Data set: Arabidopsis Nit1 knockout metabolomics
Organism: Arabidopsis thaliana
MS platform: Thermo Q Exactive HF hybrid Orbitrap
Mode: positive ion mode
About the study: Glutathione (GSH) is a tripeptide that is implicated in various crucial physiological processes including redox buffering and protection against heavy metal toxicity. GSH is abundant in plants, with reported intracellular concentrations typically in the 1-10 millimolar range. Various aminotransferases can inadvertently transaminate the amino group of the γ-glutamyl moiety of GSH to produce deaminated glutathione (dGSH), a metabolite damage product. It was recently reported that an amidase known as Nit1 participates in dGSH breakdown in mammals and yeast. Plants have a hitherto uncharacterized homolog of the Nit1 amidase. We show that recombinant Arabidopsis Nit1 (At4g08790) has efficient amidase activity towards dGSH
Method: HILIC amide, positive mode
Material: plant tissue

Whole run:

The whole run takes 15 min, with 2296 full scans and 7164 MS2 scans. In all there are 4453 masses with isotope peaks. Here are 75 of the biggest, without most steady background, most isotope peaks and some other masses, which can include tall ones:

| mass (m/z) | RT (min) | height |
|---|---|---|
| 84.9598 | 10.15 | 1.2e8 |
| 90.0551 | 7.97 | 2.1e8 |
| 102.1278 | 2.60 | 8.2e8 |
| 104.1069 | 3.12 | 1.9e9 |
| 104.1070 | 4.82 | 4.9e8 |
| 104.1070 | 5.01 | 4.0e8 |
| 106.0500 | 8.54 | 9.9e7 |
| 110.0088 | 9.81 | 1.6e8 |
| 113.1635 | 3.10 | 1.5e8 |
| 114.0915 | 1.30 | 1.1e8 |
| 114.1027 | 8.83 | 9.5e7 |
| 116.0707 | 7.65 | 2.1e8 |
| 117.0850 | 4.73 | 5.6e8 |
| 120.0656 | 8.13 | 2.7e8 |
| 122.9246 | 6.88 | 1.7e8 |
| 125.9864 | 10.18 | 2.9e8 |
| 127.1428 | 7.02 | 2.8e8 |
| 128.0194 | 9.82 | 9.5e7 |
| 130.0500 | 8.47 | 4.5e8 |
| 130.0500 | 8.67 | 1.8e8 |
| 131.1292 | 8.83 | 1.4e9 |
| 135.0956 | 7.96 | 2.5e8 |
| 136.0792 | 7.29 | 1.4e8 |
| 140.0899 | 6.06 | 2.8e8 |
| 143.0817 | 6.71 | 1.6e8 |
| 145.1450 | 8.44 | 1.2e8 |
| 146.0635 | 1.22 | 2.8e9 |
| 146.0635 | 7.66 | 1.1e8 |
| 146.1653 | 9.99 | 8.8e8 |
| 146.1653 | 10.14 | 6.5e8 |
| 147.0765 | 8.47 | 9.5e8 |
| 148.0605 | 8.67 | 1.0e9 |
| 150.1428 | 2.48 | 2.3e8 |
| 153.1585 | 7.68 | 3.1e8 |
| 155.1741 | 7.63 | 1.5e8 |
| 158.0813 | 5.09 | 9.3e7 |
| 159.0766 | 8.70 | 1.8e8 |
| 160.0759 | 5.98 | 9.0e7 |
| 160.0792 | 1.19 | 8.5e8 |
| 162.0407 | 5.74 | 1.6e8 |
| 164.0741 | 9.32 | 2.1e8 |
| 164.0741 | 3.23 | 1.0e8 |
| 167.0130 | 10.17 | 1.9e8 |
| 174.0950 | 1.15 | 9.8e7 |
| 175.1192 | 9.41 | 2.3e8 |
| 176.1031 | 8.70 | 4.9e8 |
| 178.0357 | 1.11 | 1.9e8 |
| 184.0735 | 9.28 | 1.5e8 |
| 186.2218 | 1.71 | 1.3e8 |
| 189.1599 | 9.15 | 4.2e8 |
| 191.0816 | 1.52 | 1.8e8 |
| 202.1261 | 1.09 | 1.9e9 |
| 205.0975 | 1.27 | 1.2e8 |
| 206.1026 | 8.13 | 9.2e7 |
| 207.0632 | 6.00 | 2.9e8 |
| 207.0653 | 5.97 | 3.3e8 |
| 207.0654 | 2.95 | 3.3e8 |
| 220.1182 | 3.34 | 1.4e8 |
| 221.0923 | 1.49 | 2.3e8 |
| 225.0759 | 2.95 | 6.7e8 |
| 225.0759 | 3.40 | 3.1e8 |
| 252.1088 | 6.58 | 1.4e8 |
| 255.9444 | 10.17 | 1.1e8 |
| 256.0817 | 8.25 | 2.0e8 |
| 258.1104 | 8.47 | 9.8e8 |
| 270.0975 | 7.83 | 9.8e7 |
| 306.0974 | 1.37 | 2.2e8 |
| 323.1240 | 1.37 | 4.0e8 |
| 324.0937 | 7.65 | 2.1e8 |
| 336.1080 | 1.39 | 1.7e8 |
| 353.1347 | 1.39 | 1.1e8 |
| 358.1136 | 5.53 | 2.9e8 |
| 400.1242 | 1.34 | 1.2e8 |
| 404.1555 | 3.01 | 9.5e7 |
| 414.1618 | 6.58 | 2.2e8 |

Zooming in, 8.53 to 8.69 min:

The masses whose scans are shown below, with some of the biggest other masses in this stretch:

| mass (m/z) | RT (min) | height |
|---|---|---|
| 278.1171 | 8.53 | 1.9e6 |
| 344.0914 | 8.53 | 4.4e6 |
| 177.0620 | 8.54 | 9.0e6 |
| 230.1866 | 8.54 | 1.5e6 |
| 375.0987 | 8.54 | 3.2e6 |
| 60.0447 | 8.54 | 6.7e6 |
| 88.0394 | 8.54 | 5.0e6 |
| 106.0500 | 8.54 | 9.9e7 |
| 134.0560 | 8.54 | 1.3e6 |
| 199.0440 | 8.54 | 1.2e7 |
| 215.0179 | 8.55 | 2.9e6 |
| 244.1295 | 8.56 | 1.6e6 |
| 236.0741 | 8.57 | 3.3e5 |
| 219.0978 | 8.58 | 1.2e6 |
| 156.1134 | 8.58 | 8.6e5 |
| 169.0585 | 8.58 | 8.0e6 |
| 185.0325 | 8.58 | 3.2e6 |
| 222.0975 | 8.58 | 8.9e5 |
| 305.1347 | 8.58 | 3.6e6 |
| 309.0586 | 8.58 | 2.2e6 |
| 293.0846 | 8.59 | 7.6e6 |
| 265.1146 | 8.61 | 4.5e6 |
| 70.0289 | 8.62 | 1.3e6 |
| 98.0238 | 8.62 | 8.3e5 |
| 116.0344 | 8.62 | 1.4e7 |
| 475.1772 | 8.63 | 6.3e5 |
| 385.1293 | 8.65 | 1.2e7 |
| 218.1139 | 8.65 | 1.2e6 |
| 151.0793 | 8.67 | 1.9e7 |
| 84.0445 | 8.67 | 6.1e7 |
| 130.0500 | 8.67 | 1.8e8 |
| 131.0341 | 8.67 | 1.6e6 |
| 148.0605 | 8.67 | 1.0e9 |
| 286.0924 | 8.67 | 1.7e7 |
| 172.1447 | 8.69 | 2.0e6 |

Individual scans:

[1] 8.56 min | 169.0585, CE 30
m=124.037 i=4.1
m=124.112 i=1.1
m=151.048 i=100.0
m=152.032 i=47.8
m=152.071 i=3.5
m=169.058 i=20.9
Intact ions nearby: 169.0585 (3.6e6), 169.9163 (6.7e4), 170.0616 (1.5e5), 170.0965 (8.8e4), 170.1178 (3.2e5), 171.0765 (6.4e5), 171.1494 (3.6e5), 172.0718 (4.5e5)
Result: Glutamine, NC(=O)CCC(N)C(=O)O; C5H10N2O3, [M+Na]+. No standard was run. Estimated probability 0.94.
Structure candidates for C5H10N2O3 [M+Na]+, most likely first: Glutamine, NC(=O)CCC(N)C(=O)O: 0.94; something else: 0.06
Assigned peaks: m/z 169.058 C5H10N2NaO3+ precursor; m/z 152.032 C5H7NNaO3+ loss of NH3; m/z 151.048 C5H8N2NaO2+ loss of H2O; m/z 124.037 C4H7NNaO2+ loss of CH3NO

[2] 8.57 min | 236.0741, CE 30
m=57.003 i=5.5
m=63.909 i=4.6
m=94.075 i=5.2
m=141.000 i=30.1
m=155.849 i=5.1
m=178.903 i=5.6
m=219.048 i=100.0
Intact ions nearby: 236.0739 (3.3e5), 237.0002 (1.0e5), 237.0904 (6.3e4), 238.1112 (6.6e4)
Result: Ion formula C12H14NO2S+; adduct and structure open. Estimated probability 0.97.
Assigned peaks: m/z 219.048 C12H11O2S+ loss of NH3; m/z 141.000 C6H5O2S+ loss of C6H9N

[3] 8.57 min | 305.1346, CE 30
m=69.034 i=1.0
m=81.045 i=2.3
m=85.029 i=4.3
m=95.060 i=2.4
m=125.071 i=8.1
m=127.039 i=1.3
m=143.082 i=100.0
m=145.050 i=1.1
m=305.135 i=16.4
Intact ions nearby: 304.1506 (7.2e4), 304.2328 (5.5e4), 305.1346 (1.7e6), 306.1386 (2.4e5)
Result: Ion C12H21N2O7+, likely [M+H]+ of C12H20N2O7; structure open. Estimated probability 0.99.
Assigned peaks: m/z 305.135 C12H21N2O7+ precursor; m/z 143.082 C6H11N2O2+ loss of C6H10O5; m/z 125.071 C6H9N2O+ loss of C6H12O6; m/z 85.029 C4H5O2+

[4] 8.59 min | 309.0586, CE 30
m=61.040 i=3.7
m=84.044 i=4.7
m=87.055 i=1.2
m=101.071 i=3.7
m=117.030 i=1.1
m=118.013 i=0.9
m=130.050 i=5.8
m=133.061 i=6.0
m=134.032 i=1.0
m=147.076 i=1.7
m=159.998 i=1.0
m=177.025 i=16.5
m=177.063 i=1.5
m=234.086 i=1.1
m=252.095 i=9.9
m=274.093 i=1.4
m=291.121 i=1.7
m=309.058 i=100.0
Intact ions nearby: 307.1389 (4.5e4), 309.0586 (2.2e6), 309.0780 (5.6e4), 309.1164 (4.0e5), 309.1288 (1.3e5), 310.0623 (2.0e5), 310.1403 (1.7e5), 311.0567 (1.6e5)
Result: Fragments with one fitting formula: 147.076 C5H11N2O3+, 130.050 C5H8NO3+, 101.071 C4H9N2O+, 87.055 C3H7N2O+, 84.044 C4H6NO+.

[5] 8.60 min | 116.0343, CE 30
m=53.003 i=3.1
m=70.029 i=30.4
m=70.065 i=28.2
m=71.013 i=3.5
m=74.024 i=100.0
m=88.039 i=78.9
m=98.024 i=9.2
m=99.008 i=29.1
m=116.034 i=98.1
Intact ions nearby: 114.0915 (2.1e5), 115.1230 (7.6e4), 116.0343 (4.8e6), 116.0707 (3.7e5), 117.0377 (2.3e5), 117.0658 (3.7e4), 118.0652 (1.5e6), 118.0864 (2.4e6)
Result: Ion formula C4H6NO3+; adduct and structure open. Estimated probability 1.00. Class: Carboxylic acids and derivatives.
Assigned peaks: m/z 116.034 C4H6NO3+ precursor; m/z 99.008 C4H3O3+ loss of NH3; m/z 98.024 C4H4NO2+ loss of H2O; m/z 88.039 C3H6NO2+ loss of CO; m/z 74.024 C2H4NO2+ loss of C2H2O; m/z 70.029 C3H4NO+ loss of CH2O2

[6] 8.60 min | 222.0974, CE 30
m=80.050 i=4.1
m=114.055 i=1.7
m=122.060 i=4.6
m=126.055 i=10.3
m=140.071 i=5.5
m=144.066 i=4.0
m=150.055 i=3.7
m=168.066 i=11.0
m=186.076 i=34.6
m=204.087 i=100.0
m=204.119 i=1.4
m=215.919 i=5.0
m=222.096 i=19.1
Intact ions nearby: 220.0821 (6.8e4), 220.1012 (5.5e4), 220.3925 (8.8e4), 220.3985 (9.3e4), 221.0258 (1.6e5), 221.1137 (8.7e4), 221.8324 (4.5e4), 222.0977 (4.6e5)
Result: [M+H]+ of C8H15NO6; a weak lead is N-acetylglucosamine, CC(=O)NC1C(O)OC(CO)C(O)C1O or something close to it. Estimated probability 0.61.
Assigned peaks: m/z 222.096 C8H16NO6+ precursor; m/z 204.087 C8H14NO5+ loss of H2O; m/z 186.076 C8H12NO4+ loss of 2 H2O; m/z 168.066 C8H10NO3+ loss of 3 H2O; m/z 140.071 C7H10NO2+; m/z 126.055 C6H8NO2+; m/z 122.060 C7H8NO+; m/z 80.050 C5H6N+

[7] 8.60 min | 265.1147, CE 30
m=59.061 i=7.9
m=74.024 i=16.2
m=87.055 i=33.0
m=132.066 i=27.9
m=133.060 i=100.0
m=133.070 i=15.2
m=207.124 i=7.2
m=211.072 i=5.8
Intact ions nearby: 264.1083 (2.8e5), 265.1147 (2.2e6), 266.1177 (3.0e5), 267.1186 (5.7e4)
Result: Best ion formula, uncertain: C8H17N4O6+. Estimated probability 0.86.
Assigned peaks: m/z 133.060 C4H9N2O3+ loss of C4H8N2O3; m/z 132.066 C5H10NO3+ loss of C3H7N3O3; m/z 87.055 C3H7N2O+ loss of C5H10N2O5; m/z 74.024 C2H4NO2+ loss of C6H13N3O4; m/z 59.061 C2H7N2+

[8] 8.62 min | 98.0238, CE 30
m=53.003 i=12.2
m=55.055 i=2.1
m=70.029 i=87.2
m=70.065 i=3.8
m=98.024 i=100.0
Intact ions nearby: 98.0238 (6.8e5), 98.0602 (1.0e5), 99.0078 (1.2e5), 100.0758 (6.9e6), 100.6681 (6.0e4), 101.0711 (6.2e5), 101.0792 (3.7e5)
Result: Ion C4H4NO2+, likely [M+H]+ of C4H3NO2; structure open. Estimated probability 0.87.
Structure candidates for C4H3NO2 [M+H]+, most likely first: Maleimide, O=C1C=CC(=O)N1: 0.39; 5-iminofuran-2-one, N=C1C=CC(=O)O1: 0.09; 3-iminocyclobutane-1,2-dione, N=C1CC(=O)C1=O: 0.07; 1H-pyrrole-2,3-dione, O=C1C=CNC1=O: 0.06; 3-iminofuran-2-one, N=C1C=COC1=O: 0.03; something else: 0.36
Assigned peaks: m/z 98.024 C4H4NO2+ precursor; m/z 70.029 C3H4NO+ loss of CO; m/z 53.003 C3HO+ loss of CH3NO

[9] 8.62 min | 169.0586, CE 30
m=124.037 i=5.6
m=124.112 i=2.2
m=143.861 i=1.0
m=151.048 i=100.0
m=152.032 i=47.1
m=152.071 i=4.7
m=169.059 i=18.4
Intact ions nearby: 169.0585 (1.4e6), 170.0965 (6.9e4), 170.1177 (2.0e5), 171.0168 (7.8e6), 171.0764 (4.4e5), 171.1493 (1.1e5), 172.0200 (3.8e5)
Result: Glutamine, NC(=O)CCC(N)C(=O)O; C5H10N2O3, [M+Na]+. No standard was run. Estimated probability 0.94.
Structure candidates for C5H10N2O3 [M+Na]+, most likely first: Glutamine, NC(=O)CCC(N)C(=O)O: 0.94; something else: 0.06
Assigned peaks: m/z 169.059 C5H10N2NaO3+ precursor; m/z 152.032 C5H7NNaO3+ loss of NH3; m/z 151.048 C5H8N2NaO2+ loss of H2O; m/z 124.037 C4H7NNaO2+ loss of CH3NO

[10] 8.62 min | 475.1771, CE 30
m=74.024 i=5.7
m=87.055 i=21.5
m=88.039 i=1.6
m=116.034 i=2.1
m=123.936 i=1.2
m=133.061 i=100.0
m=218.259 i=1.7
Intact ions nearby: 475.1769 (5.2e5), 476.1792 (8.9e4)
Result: Tentative formulas, best first: C29H23N4O3+ 0.51. Top candidate: [M+H]+ of C29H22N4O3. If C29H23N4O3+: peaks explained: 133.061 C4H9N2O3+, 87.055 C3H7N2O+, 74.024 C2H4NO2+.

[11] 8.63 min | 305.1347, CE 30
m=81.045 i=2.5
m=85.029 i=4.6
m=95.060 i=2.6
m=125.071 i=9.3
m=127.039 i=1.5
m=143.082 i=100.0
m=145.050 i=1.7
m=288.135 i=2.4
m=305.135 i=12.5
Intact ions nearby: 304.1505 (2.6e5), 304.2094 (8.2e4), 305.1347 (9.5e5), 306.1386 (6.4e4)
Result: Ion C12H21N2O7+, likely [M+H]+ of C12H20N2O7; structure open. Estimated probability 0.99.
Assigned peaks: m/z 305.135 C12H21N2O7+ precursor; m/z 143.082 C6H11N2O2+ loss of C6H10O5; m/z 125.071 C6H9N2O+ loss of C6H12O6; m/z 85.029 C4H5O2+

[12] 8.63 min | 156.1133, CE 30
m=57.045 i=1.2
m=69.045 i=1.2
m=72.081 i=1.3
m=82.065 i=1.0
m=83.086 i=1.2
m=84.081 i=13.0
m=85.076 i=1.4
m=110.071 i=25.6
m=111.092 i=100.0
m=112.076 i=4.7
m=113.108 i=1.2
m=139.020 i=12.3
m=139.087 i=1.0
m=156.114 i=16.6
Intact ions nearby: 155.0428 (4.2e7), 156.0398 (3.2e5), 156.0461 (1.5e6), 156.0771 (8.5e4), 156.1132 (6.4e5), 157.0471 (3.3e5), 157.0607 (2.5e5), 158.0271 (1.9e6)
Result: Ion formula C7H14N3O+; adduct and structure open. Estimated probability 0.98. Class: Carboxylic acids and derivatives.
Assigned peaks: m/z 156.114 C7H14N3O+ precursor; m/z 111.092 C6H11N2+ loss of CH3NO; m/z 110.071 C5H8N3+ loss of C2H6O; m/z 84.081 C5H10N+ loss of C2H4N2O

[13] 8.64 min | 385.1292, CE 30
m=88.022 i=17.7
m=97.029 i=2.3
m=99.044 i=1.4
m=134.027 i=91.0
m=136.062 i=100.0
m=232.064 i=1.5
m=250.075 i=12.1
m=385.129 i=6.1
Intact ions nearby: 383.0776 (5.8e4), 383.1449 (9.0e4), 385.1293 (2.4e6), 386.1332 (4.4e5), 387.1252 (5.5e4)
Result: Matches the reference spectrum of S-adenosylhomocysteine. Formula C14H20N6O5S, ion [M+H]+, structure Nc1ncnc2c1ncn2C1OC(CSCCC(N)C(=O)O)C(O)C1O.
Assigned peaks: m/z 385.129 C14H21N6O5S+ precursor; m/z 250.075 C9H16NO5S+ (*C1OC(CSCCC(N)C(=O)O)C(O)C1O); m/z 232.064 C9H14NO4S+ loss of C5H7N5O; m/z 136.062 C5H6N5+ protonated adenine; m/z 134.027 C4H8NO2S+ (*SCCC(N)C(=O)O); m/z 99.044 C5H7O2+; m/z 97.029 C5H5O2+; m/z 88.022 C3H6NS+

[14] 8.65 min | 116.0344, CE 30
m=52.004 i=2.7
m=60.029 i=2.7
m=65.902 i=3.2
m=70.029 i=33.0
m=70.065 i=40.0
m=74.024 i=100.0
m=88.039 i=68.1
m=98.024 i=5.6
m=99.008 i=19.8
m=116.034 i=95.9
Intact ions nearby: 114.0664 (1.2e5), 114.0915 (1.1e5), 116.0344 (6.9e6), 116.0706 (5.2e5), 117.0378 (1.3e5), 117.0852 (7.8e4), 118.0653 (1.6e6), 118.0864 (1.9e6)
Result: Ion formula C4H6NO3+; adduct and structure open. Estimated probability 1.00.
Assigned peaks: m/z 116.034 C4H6NO3+ precursor; m/z 99.008 C4H3O3+ loss of NH3; m/z 98.024 C4H4NO2+ loss of H2O; m/z 88.039 C3H6NO2+ loss of CO; m/z 74.024 C2H4NO2+ loss of C2H2O; m/z 70.029 C3H4NO+ loss of CH2O2

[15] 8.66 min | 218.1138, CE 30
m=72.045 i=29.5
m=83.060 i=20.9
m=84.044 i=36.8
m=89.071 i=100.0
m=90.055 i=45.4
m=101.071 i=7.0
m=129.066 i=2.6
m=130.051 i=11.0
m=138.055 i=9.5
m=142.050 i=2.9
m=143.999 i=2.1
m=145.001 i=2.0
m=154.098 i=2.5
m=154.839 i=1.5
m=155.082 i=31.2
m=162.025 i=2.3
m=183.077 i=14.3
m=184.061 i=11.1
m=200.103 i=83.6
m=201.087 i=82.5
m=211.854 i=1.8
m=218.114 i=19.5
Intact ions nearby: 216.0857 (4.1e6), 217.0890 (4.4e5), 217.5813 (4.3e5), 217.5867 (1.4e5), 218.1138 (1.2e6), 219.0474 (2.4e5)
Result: Ion C8H16N3O4+, likely [M+H]+ of C8H15N3O4; structure open. Estimated probability 0.99.
Assigned peaks: m/z 218.114 C8H16N3O4+ precursor; m/z 201.087 C8H13N2O4+ loss of NH3; m/z 200.103 C8H14N3O3+ loss of H2O; m/z 183.077 C8H11N2O3+ loss of H2O + NH3; m/z 155.082 C7H11N2O2+ loss of CH5NO2; m/z 138.055 C7H8NO2+; m/z 130.051 C5H8NO3+ loss of C3H8N2O; m/z 101.071 C4H9N2O+ loss of C4H7NO3; m/z 90.055 C3H8NO2+ loss of C5H8N2O2; m/z 89.071 C3H9N2O+ loss of C5H7NO3; m/z 84.044 C4H6NO+ loss of C4H10N2O3; m/z 83.060 C4H7N2+ loss of C4H9NO4; m/z 72.045 C3H6NO+ loss of C5H10N2O3

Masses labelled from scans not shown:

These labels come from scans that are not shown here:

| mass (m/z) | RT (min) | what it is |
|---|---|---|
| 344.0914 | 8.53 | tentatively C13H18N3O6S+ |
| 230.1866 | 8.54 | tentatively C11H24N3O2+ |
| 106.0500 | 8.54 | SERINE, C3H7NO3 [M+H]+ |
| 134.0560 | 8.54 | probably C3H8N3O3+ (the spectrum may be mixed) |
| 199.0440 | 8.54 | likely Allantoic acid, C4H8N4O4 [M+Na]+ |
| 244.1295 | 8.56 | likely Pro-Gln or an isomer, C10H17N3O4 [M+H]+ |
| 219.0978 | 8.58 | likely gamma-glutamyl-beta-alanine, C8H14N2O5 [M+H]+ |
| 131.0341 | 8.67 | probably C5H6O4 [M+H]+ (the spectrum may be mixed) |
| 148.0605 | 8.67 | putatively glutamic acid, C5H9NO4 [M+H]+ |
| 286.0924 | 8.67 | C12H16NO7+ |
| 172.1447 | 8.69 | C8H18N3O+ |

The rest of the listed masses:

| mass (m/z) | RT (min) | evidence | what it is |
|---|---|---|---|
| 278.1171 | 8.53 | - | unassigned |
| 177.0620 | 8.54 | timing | probably [M+H]+ of the molecule that gives 199.0440 (likely Allantoic acid) |
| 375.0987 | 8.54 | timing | probably [2M+Na]+ of the molecule that gives 199.0440 (likely Allantoic acid) |
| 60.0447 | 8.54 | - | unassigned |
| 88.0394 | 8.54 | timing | probably [M+H-H2O]+ of the molecule that gives 106.0500 (SERINE) |
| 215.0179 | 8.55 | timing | probably [M+K]+ of the molecule that gives 199.0440 (likely Allantoic acid) |
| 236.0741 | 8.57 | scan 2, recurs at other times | C12H14NO2S+ (perhaps background, or a peak's tail) |
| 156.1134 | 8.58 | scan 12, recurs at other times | C7H14N3O+ (perhaps background, or a peak's tail) |
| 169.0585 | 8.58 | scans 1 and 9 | Glutamine, C5H10N2O3 [M+Na]+ |
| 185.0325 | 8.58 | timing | probably [M+K]+ of the molecule that gives 169.0585 (Glutamine) |
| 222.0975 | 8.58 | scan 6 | tentatively N-acetylglucosamine or an isomer, C8H15NO6 [M+H]+ |
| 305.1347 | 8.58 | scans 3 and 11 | probably C12H20N2O7 [M+H]+ |
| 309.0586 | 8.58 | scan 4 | unassigned |
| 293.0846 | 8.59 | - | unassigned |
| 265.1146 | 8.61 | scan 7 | tentatively C8H17N4O6+ |
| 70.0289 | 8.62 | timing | probably an in-source fragment of the molecule that gives 116.0344 (C4H6NO3+) |
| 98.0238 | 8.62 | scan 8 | probably C4H3NO2 [M+H]+ |
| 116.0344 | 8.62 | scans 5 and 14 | C4H6NO3+ |
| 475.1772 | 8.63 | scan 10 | unassigned |
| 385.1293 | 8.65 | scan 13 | putatively S-adenosylhomocysteine, C14H20N6O5S [M+H]+ |
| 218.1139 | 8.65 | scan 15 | probably C8H15N3O4 [M+H]+ |
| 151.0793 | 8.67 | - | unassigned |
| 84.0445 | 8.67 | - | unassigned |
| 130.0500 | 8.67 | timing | probably [M+H-H2O]+ of the molecule that gives 148.0605 (putatively glutamic acid) |

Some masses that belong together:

- At 8.54 min, 2 masses probably come from one molecule, SERINE (C3H7NO3): 106.0500 [M+H]+ and 88.0394 [M+H-H2O]+.
- At 8.54 min, 4 masses probably come from one molecule, likely Allantoic acid (C4H8N4O4): 199.0440 [M+Na]+, 177.0620 [M+H]+, 215.0179 [M+K]+ and 375.0987 [2M+Na]+.
- At 8.58 min, 2 masses probably come from one molecule, Glutamine (C5H10N2O3): 169.0585 [M+Na]+ and 185.0325 [M+K]+.
- At 8.67 min, 2 masses probably come from one molecule, putatively glutamic acid (C5H9NO4): 148.0605 [M+H]+ and 130.0500 [M+H-H2O]+.